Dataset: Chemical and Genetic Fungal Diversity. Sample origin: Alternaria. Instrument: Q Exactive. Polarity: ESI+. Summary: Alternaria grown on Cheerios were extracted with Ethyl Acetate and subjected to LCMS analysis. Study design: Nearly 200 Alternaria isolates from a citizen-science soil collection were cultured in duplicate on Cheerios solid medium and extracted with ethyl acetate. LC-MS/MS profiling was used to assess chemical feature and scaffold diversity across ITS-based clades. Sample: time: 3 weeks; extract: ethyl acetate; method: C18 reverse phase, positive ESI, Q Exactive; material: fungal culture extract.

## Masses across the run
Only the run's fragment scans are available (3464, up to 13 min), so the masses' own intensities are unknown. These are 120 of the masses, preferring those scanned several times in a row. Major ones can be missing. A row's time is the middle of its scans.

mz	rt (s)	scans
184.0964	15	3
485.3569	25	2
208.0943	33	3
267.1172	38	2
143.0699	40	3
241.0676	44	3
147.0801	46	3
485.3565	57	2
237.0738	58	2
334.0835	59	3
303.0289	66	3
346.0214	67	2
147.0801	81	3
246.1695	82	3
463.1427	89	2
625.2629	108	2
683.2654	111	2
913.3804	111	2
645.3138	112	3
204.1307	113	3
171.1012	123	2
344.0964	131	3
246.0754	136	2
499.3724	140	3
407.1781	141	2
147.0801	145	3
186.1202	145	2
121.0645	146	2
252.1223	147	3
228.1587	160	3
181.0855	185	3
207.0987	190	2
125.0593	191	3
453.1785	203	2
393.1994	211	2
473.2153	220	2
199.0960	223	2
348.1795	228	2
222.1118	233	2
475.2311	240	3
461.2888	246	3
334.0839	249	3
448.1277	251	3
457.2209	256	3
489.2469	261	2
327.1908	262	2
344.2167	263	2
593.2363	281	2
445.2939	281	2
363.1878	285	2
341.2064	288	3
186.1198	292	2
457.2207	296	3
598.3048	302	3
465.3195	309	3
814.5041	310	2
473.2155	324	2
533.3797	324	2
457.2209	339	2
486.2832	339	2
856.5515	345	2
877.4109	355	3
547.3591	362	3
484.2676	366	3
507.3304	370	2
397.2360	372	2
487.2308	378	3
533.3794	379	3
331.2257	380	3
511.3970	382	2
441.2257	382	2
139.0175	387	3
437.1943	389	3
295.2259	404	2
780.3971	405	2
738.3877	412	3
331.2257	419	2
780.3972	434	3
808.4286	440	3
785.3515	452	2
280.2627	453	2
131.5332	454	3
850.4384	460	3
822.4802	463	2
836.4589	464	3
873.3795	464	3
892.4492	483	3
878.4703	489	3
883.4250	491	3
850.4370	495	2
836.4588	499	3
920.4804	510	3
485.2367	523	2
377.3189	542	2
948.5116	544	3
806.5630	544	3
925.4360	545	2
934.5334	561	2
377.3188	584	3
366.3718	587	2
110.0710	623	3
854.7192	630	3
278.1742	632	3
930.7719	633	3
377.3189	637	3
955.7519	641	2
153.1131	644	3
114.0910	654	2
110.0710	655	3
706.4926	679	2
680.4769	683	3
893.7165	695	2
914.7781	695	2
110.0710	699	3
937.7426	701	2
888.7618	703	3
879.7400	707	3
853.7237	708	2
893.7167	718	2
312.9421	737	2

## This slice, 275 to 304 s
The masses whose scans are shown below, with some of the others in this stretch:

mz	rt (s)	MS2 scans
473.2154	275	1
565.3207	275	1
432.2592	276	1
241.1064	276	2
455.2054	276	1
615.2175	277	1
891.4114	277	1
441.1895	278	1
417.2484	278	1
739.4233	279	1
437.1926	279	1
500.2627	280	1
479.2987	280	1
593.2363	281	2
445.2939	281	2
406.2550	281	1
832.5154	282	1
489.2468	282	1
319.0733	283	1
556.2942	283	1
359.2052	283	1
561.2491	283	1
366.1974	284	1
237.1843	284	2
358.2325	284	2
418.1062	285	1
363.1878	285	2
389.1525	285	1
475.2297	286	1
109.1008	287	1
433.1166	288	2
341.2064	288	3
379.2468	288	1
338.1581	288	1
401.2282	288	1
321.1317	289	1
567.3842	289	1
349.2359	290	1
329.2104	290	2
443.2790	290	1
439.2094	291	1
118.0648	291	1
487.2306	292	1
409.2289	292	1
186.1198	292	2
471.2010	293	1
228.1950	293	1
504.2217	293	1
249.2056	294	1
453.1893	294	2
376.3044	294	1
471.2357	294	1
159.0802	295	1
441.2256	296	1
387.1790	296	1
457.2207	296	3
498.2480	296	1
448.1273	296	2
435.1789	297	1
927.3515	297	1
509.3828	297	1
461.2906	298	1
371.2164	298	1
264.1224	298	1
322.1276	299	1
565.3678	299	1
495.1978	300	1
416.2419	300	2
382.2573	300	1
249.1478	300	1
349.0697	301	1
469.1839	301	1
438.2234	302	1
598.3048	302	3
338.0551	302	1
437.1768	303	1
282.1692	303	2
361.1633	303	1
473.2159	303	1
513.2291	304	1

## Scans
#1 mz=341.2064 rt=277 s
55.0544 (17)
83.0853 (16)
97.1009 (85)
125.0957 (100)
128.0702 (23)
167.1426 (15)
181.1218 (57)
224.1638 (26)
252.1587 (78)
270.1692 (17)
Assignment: Ion formula probably C17H29N2O5+.
Assigned peaks:
- m/z 270.1692 C14H24NO4+
- m/z 252.1587 C14H22NO3+
- m/z 224.1638 C13H22NO2+
- m/z 181.1218 C11H17O2+
- m/z 167.1426 C11H19O+
- m/z 128.0702 C6H10NO2+
- m/z 125.0957 C8H13O+
- m/z 97.1009 C7H13+
- m/z 83.0853 C6H11+
- m/z 55.0544 C4H7+

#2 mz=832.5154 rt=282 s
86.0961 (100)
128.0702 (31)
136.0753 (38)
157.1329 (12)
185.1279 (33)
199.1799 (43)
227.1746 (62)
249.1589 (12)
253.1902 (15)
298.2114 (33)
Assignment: Ion formula probably C42H70N7O10+.
Assigned peaks:
- m/z 298.2114 C15H28N3O3+
- m/z 253.1902 C14H25N2O2+
- m/z 249.1589 C14H21N2O2+
- m/z 227.1746 C12H23N2O2+
- m/z 199.1799 C11H23N2O+
- m/z 185.1279 C9H17N2O2+
- m/z 157.1329 C8H17N2O+
- m/z 136.0753 C8H10NO+
- m/z 128.0702 C6H10NO2+
- m/z 86.0961 C5H12N+

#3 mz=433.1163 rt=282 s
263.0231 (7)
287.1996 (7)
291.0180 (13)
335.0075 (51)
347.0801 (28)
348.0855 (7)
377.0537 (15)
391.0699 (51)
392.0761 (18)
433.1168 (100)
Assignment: Precursor loses C3H6 to 391.0699, C4H8 to 377.0537. Formula candidates: C19H21N4O6S+ 0.62. The first would be C19H20N4O6S as [M+H]+. Under C19H21N4O6S+: fragments: 391.0699 C16H15N4O6S+, 377.0537 C15H13N4O6S+, 347.0801 C15H15N4O4S+, 335.0075 C12H7N4O6S+, 291.0180 C11H7N4O4S+, 263.0231 C10H7N4O3S+.

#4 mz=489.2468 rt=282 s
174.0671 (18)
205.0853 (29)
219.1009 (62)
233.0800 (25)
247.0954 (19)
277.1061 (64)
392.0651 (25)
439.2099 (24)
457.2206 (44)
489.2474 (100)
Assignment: Ion formula probably C27H37O8+. Another ion of the same compound would help confirm this.
Assigned peaks:
- m/z 489.2474 precursor
- m/z 457.2206 C26H33O7+
- m/z 439.2099 C26H31O6+
- m/z 277.1061 C15H17O5+
- m/z 247.0954 C14H15O4+
- m/z 233.0800 C13H13O4+
- m/z 219.1009 C13H15O3+
- m/z 205.0853 C12H13O3+
- m/z 174.0671 C11H10O2+•

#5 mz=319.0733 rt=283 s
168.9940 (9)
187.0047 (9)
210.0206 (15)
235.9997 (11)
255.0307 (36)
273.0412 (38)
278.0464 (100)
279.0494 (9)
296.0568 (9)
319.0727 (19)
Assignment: Probably not a sample metabolite as such: iron adduct ion, FeC14H19N2O3+.

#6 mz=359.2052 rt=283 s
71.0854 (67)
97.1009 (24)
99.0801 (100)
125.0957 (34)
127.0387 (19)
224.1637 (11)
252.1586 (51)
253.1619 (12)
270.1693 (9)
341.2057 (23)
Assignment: The ion is C18H31O7+. This scan alone may not settle the call.
Assigned peaks:
- m/z 127.0387 C6H7O3+
- m/z 125.0957 C8H13O+
- m/z 99.0801 C6H11O+
- m/z 97.1009 C7H13+
- m/z 71.0854 C5H11+

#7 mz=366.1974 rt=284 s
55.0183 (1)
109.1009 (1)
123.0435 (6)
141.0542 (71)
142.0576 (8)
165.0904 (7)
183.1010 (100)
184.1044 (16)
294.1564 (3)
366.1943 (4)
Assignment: By mass alone: 141.0542 C7H9O3+, 123.0435 C7H7O2+.

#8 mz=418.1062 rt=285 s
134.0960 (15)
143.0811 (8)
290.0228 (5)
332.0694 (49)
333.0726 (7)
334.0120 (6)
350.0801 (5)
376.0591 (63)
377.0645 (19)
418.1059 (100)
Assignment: Precursor loses C3H6 to 376.0591. By mass alone: 143.0811 C6H11N2O2+, 134.0960 C9H12N+.

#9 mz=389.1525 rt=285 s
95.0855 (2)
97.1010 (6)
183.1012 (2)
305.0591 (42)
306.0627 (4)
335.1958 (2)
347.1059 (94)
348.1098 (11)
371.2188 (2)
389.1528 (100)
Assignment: Precursor loses C3H6 to 347.1059. By mass alone: 97.1010 C7H13+.

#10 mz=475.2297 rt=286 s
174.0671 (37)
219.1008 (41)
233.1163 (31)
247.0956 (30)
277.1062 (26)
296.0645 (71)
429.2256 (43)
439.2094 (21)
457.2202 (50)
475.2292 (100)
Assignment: Likely formula C24H36O8 ([M+Na]+, ion C24H36NaO8+). Another ion of the same compound would help confirm this.
Assigned peaks:
- m/z 475.2292 precursor
- m/z 277.1062 C15H17O5+
- m/z 247.0956 C14H15O4+
- m/z 233.1163 C14H17O3+
- m/z 219.1008 C13H15O3+
- m/z 174.0671 C11H10O2+•

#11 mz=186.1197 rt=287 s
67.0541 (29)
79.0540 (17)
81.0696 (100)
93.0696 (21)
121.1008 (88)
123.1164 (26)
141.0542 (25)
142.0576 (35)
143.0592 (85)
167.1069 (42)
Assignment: Likely formula C10H16O3 ([M+H]+, ion C10H17O3+). The selected precursor is its M+1 isotope peak.

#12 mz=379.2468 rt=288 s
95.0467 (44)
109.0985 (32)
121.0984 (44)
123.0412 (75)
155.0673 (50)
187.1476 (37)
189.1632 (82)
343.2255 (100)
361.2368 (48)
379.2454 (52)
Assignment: The ion is C22H35O5+. This scan alone may not settle the call. Much of the strong signal is not assigned to this ion.

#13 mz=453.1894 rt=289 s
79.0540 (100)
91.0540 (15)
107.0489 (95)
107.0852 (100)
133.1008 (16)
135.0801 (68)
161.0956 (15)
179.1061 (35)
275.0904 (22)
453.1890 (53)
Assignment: Ion formula probably C26H29O7+.
Assigned peaks:
- m/z 453.1890 precursor
- m/z 275.0904 C15H15O5+
- m/z 179.1061 C11H15O2+
- m/z 161.0956 C11H13O+
- m/z 135.0801 C9H11O+
- m/z 133.1008 C10H13+
- m/z 107.0852 C8H11+
- m/z 107.0489 C7H7O+
- m/z 91.0540 C7H7+
- m/z 79.0540 C6H7+

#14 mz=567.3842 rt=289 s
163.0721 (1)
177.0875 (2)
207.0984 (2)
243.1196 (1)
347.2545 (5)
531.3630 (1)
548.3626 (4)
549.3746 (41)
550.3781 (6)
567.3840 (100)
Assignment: Formula C30H56O8 ([M+Na]+), rings plus double bonds: 3. No structure assigned.
Assigned peaks:
- m/z 567.3840 precursor
- m/z 549.3746 C30H54NaO7+
- m/z 347.2545 C20H36NaO3+
- m/z 207.0984 C10H16NaO3+
- m/z 177.0875 C9H14NaO2+

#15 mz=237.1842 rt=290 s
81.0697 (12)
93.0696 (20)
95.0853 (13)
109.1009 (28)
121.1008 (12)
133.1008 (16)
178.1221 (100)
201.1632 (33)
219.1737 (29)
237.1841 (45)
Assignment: The ion is C15H25O2+.
Assigned peaks:
- m/z 237.1841 precursor
- m/z 219.1737 C15H23O+
- m/z 201.1632 C15H21+
- m/z 133.1008 C10H13+
- m/z 121.1008 C9H13+
- m/z 109.1009 C8H13+
- m/z 95.0853 C7H11+
- m/z 93.0696 C7H9+
- m/z 81.0697 C6H9+

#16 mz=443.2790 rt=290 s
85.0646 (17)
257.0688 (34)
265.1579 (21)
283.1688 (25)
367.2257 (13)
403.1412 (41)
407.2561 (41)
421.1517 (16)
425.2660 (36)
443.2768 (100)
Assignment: Likely formula C27H38O5 ([M+H]+, ion C27H39O5+). This scan alone may not settle the call.
Assigned peaks:
- m/z 443.2768 precursor
- m/z 425.2660 C27H37O4+
- m/z 407.2561 C27H35O3+
- m/z 367.2257 C24H31O3+
- m/z 283.1688 C19H23O2+
- m/z 265.1579 C19H21O+
- m/z 85.0646 C5H9O+

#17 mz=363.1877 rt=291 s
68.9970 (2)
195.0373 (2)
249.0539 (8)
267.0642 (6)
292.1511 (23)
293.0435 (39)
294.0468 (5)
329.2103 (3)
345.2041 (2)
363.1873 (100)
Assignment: The ion is C17H28N2NaO5+. This scan alone may not settle the call.

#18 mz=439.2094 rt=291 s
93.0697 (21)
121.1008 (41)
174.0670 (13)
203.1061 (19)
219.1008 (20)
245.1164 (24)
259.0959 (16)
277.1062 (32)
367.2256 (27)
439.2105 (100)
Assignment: Ion formula probably C24H32NaO6+. Another ion of the same compound would help confirm this.
Assigned peaks:
- m/z 439.2105 precursor
- m/z 277.1062 C15H17O5+
- m/z 259.0959 C15H15O4+
- m/z 245.1164 C15H17O3+
- m/z 219.1008 C13H15O3+
- m/z 203.1061 C13H15O2+
- m/z 174.0670 C11H10O2+•
- m/z 121.1008 C9H13+
- m/z 93.0697 C7H9+

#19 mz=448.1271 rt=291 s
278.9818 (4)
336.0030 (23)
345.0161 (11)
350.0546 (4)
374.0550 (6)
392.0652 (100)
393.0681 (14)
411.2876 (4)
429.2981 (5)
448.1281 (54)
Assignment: Reads as metal adduct ion.

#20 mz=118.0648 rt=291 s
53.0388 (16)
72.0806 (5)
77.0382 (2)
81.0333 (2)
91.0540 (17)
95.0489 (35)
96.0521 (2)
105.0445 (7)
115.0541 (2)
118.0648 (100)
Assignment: Ion formula probably C8H8N+.

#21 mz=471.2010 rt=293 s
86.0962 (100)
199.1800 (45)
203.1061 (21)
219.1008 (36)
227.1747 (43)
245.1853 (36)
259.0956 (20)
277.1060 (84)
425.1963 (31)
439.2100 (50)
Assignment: Precursor loses CH2O2 to 425.1963. By mass alone: 86.0962 C5H12N+.

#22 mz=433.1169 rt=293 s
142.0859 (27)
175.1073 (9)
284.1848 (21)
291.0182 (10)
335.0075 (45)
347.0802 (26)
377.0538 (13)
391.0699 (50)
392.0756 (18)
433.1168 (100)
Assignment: Precursor loses C3H6 to 391.0699, C4H8 to 377.0538. By mass alone: 142.0859 C7H12NO2+. Formula candidates: C27H17N2O4+ 0.43.

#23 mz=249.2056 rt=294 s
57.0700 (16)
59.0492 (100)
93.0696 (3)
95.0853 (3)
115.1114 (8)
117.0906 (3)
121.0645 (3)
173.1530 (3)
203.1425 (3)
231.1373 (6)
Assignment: Likely formula C13H28O4 ([M+H]+, ion C13H29O4+). Likely class: Organooxygen compounds.
Structure candidates for C13H28O4 [M+H]+, most likely first:
- 2-[2-(2-butoxypropoxy)propoxy]propan-1-ol, CCCCOC(C)COC(C)COC(C)CO: 0.06
- 3-[3-(3-butoxypropoxy)propoxy]propan-1-ol, CCCCOCCCOCCCOCCCO: 0.06
- something else: 0.88
Assigned peaks:
- m/z 115.1114 C7H15O+
- m/z 59.0492 C3H7O+
- m/z 57.0700 C4H9+

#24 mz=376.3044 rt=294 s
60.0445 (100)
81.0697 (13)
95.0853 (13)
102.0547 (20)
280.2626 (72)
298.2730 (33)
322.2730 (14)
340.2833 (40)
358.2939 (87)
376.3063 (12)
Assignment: Tentatively the lipid Cer 20:0;O4 (C20H41NO5, [M+H]+).
Assigned peaks:
- m/z 376.3063 precursor
- m/z 358.2939 C20H40NO4+
- m/z 340.2833 C20H38NO3+
- m/z 322.2730 C20H36NO2+
- m/z 298.2730 C18H36NO2+
- m/z 280.2626 C18H34NO+
- m/z 102.0547 C4H8NO2+
- m/z 95.0853 C7H11+
- m/z 81.0697 C6H9+
- m/z 60.0445 C2H6NO+

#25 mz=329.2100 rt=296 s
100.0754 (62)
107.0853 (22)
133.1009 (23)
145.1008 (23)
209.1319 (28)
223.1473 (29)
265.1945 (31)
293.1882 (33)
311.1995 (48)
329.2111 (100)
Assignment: The ion is C21H29O3+.
Assigned peaks:
- m/z 329.2111 precursor
- m/z 311.1995 C21H27O2+
- m/z 293.1882 C21H25O+
- m/z 265.1945 C20H25+
- m/z 223.1473 C17H19+
- m/z 209.1319 C16H17+
- m/z 145.1008 C11H13+
- m/z 133.1009 C10H13+
- m/z 107.0853 C8H11+

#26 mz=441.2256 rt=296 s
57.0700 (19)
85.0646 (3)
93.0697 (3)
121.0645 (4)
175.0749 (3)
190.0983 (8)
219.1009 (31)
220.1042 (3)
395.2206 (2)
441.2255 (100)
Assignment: Ion formula probably C26H33O6+.
Assigned peaks:
- m/z 441.2255 precursor
- m/z 395.2206 C25H31O4+
- m/z 219.1009 C13H15O3+
- m/z 190.0983 C12H14O2+•
- m/z 175.0749 C11H11O2+
- m/z 121.0645 C8H9O+
- m/z 93.0697 C7H9+
- m/z 85.0646 C5H9O+
- m/z 57.0700 C4H9+

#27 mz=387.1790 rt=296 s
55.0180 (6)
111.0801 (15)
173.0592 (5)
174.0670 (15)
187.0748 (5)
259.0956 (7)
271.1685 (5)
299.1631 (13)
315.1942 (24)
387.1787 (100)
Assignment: The ion is C22H27O6+.
Assigned peaks:
- m/z 387.1787 precursor
- m/z 315.1942 C20H27O3+
- m/z 299.1631 C19H23O3+
- m/z 271.1685 C18H23O2+
- m/z 259.0956 C15H15O4+
- m/z 187.0748 C12H11O2+
- m/z 174.0670 C11H10O2+•
- m/z 173.0592 C11H9O2+
- m/z 111.0801 C7H11O+
- m/z 55.0180 C3H3O+

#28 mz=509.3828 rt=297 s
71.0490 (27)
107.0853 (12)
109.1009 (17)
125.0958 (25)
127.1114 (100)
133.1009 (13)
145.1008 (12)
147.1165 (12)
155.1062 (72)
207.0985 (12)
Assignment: Likely formula C30H52O6 ([M+H]+, ion C30H53O6+).
Assigned peaks:
- m/z 155.1062 C9H15O2+
- m/z 147.1165 C11H15+
- m/z 145.1008 C11H13+
- m/z 133.1009 C10H13+
- m/z 127.1114 C8H15O+
- m/z 125.0958 C8H13O+
- m/z 109.1009 C8H13+
- m/z 107.0853 C8H11+
- m/z 71.0490 C4H7O+

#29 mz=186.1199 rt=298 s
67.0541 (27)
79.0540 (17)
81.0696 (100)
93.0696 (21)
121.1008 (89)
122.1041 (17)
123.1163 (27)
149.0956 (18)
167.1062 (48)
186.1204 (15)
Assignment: Likely formula C10H16O3 ([M+H]+, ion C10H17O3+). The selected precursor is its M+1 isotope peak.

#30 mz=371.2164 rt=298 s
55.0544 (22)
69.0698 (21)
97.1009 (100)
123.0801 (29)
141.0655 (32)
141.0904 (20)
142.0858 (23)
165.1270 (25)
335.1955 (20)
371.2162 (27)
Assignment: Ion formula probably C21H32NaO4+. This scan alone may not settle the call.
Assigned peaks:
- m/z 371.2162 precursor
- m/z 165.1270 C11H17O+
- m/z 141.0904 C8H13O2+
- m/z 123.0801 C8H11O+
- m/z 97.1009 C7H13+
- m/z 69.0698 C5H9+
- m/z 55.0544 C4H7+

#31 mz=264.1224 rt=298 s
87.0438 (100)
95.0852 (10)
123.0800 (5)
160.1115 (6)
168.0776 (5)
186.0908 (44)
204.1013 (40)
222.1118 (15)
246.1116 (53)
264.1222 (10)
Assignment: Likely formula C14H17NO4 ([M+H]+, ion C14H18NO4+).
Assigned peaks:
- m/z 264.1222 precursor
- m/z 246.1116 C14H16NO3+
- m/z 222.1118 C12H16NO3+
- m/z 204.1013 C12H14NO2+
- m/z 186.0908 C12H12NO+
- m/z 160.1115 C11H14N+
- m/z 123.0800 C8H11O+
- m/z 95.0852 C7H11+
- m/z 87.0438 C4H7O2+

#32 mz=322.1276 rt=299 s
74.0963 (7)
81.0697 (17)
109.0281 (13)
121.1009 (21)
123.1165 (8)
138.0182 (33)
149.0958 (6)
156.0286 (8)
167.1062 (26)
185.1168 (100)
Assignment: Ion formula probably C16H20NO6+.
Assigned peaks:
- m/z 185.1168 C10H17O3+
- m/z 167.1062 C10H15O2+
- m/z 156.0286 C6H6NO4+
- m/z 149.0958 C10H13O+
- m/z 138.0182 C6H4NO3+
- m/z 123.1165 C9H15+
- m/z 121.1009 C9H13+
- m/z 109.0281 C6H5O2+
- m/z 81.0697 C6H9+
- m/z 74.0963 C4H12N+

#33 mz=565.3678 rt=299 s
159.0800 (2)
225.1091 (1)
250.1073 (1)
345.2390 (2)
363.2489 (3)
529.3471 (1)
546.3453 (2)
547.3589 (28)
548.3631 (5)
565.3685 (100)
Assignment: Likely formula C30H54O8 ([M+Na]+, ion C30H54NaO8+).
Assigned peaks:
- m/z 565.3685 precursor
- m/z 547.3589 C30H52NaO7+
- m/z 363.2489 C20H36NaO4+
- m/z 345.2390 C20H34NaO3+
- m/z 159.0800 C11H11O+

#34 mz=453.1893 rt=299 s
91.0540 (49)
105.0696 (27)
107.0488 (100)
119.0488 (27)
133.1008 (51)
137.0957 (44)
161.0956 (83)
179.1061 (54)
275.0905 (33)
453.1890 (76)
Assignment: The ion is C26H29O7+.
Assigned peaks:
- m/z 453.1890 precursor
- m/z 275.0905 C15H15O5+
- m/z 179.1061 C11H15O2+
- m/z 161.0956 C11H13O+
- m/z 137.0957 C9H13O+
- m/z 133.1008 C10H13+
- m/z 119.0488 C8H7O+
- m/z 107.0488 C7H7O+
- m/z 105.0696 C8H9+
- m/z 91.0540 C7H7+

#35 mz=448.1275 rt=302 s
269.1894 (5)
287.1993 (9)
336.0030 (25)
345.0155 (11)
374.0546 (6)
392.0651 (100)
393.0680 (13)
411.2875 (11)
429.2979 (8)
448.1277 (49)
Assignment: Reads as metal adduct ion.

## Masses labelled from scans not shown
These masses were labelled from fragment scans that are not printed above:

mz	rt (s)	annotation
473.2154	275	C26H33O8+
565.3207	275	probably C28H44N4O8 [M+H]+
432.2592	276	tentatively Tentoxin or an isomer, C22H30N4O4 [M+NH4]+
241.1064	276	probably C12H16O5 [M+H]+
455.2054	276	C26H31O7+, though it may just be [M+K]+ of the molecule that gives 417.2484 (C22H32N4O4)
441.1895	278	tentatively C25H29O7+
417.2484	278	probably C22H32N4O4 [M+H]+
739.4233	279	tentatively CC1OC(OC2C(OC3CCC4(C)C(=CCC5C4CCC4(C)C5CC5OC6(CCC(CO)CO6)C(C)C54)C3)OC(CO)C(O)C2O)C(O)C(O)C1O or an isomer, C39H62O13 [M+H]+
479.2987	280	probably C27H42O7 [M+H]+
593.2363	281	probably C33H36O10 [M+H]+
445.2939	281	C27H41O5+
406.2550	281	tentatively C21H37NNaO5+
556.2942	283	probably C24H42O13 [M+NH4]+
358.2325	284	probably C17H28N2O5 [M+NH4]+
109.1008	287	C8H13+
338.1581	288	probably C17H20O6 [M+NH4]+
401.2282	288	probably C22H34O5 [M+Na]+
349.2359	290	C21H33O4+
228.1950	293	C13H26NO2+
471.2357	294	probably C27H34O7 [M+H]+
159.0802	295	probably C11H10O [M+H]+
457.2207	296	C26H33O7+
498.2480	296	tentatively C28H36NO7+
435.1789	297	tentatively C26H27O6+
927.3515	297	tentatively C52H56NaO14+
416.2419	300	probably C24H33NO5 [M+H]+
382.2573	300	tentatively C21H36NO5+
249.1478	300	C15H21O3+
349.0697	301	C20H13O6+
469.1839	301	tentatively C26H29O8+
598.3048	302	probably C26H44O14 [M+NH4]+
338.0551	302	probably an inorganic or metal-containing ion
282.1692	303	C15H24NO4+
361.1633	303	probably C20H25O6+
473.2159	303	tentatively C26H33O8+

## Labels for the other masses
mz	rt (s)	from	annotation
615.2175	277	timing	probably [M+Na]+ of the molecule that gives 593.2363 (C33H36O10)
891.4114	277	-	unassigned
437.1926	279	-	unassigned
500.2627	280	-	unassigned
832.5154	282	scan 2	tentatively C42H70N7O10+
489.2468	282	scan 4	tentatively C27H37O8+
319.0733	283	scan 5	probably an iron adduct ion
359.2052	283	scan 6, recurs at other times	probably C18H31O7+ (perhaps background, or a peak's tail)
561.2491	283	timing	probably [M+Na]+ of the molecule that gives 556.2942 (C24H42O13)
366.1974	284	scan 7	unassigned
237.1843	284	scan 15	C15H25O2+
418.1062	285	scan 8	unassigned
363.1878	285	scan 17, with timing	probably [M+Na]+ of the molecule that gives 358.2325 (C17H28N2O5)
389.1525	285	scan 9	unassigned
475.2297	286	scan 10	probably C24H36O8 [M+Na]+
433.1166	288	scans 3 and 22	unassigned
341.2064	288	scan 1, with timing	probably [M+H]+ of the molecule that gives 358.2325 (C17H28N2O5)
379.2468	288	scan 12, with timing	probably [M+H]+ of the molecule that gives 401.2282 (C22H34O5)
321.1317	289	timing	probably [M+H]+ of the molecule that gives 338.1581 (C17H20O6)
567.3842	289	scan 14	probably C30H56O8 [M+Na]+
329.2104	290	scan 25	C21H29O3+
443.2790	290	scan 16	probably C27H38O5 [M+H]+
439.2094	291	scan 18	tentatively C24H32NaO6+
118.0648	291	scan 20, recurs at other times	tentatively C8H8N+ (perhaps background, or a peak's tail)
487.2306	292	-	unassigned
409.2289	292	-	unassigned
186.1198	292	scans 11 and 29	perhaps an isotope peak of C10H17O3+
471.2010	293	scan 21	unassigned
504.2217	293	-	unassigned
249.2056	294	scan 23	probably C13H28O4 [M+H]+
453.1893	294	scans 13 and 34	tentatively C26H29O7+
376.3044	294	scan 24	tentatively Cer 20:0;O4, C20H41NO5 [M+H]+
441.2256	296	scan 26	tentatively C26H33O6+
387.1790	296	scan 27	C22H27O6+
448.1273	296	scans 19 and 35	probably a metal adduct ion
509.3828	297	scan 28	probably C30H52O6 [M+H]+
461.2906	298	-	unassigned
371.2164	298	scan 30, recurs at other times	tentatively C21H32NaO4+ (perhaps background, or a peak's tail)
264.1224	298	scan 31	probably C14H17NO4 [M+H]+
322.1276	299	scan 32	tentatively C16H20NO6+
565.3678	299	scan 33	probably C30H54O8 [M+Na]+
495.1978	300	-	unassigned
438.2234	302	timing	probably [M+Na]+ of the molecule that gives 416.2419 (C24H33NO5)
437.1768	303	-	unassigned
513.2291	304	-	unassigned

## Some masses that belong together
- At 281 s, 2 masses probably come from one molecule, C33H36O10: 593.2363 [M+H]+ and 615.2175 [M+Na]+.
- At 283 s, 2 masses probably come from one molecule, C24H42O13: 556.2942 [M+NH4]+ and 561.2491 [M+Na]+.
- At 284 s, 3 masses probably come from one molecule, C17H28N2O5: 358.2325 [M+NH4]+, 341.2064 [M+H]+ and 363.1878 [M+Na]+.
- At 288 s, 2 masses probably come from one molecule, C17H20O6: 338.1581 [M+NH4]+ and 321.1317 [M+H]+.
- At 288 s, 2 masses probably come from one molecule, C22H34O5: 401.2282 [M+Na]+ and 379.2468 [M+H]+.
- At 300 s, 2 masses probably come from one molecule, C24H33NO5: 416.2419 [M+H]+ and 438.2234 [M+Na]+.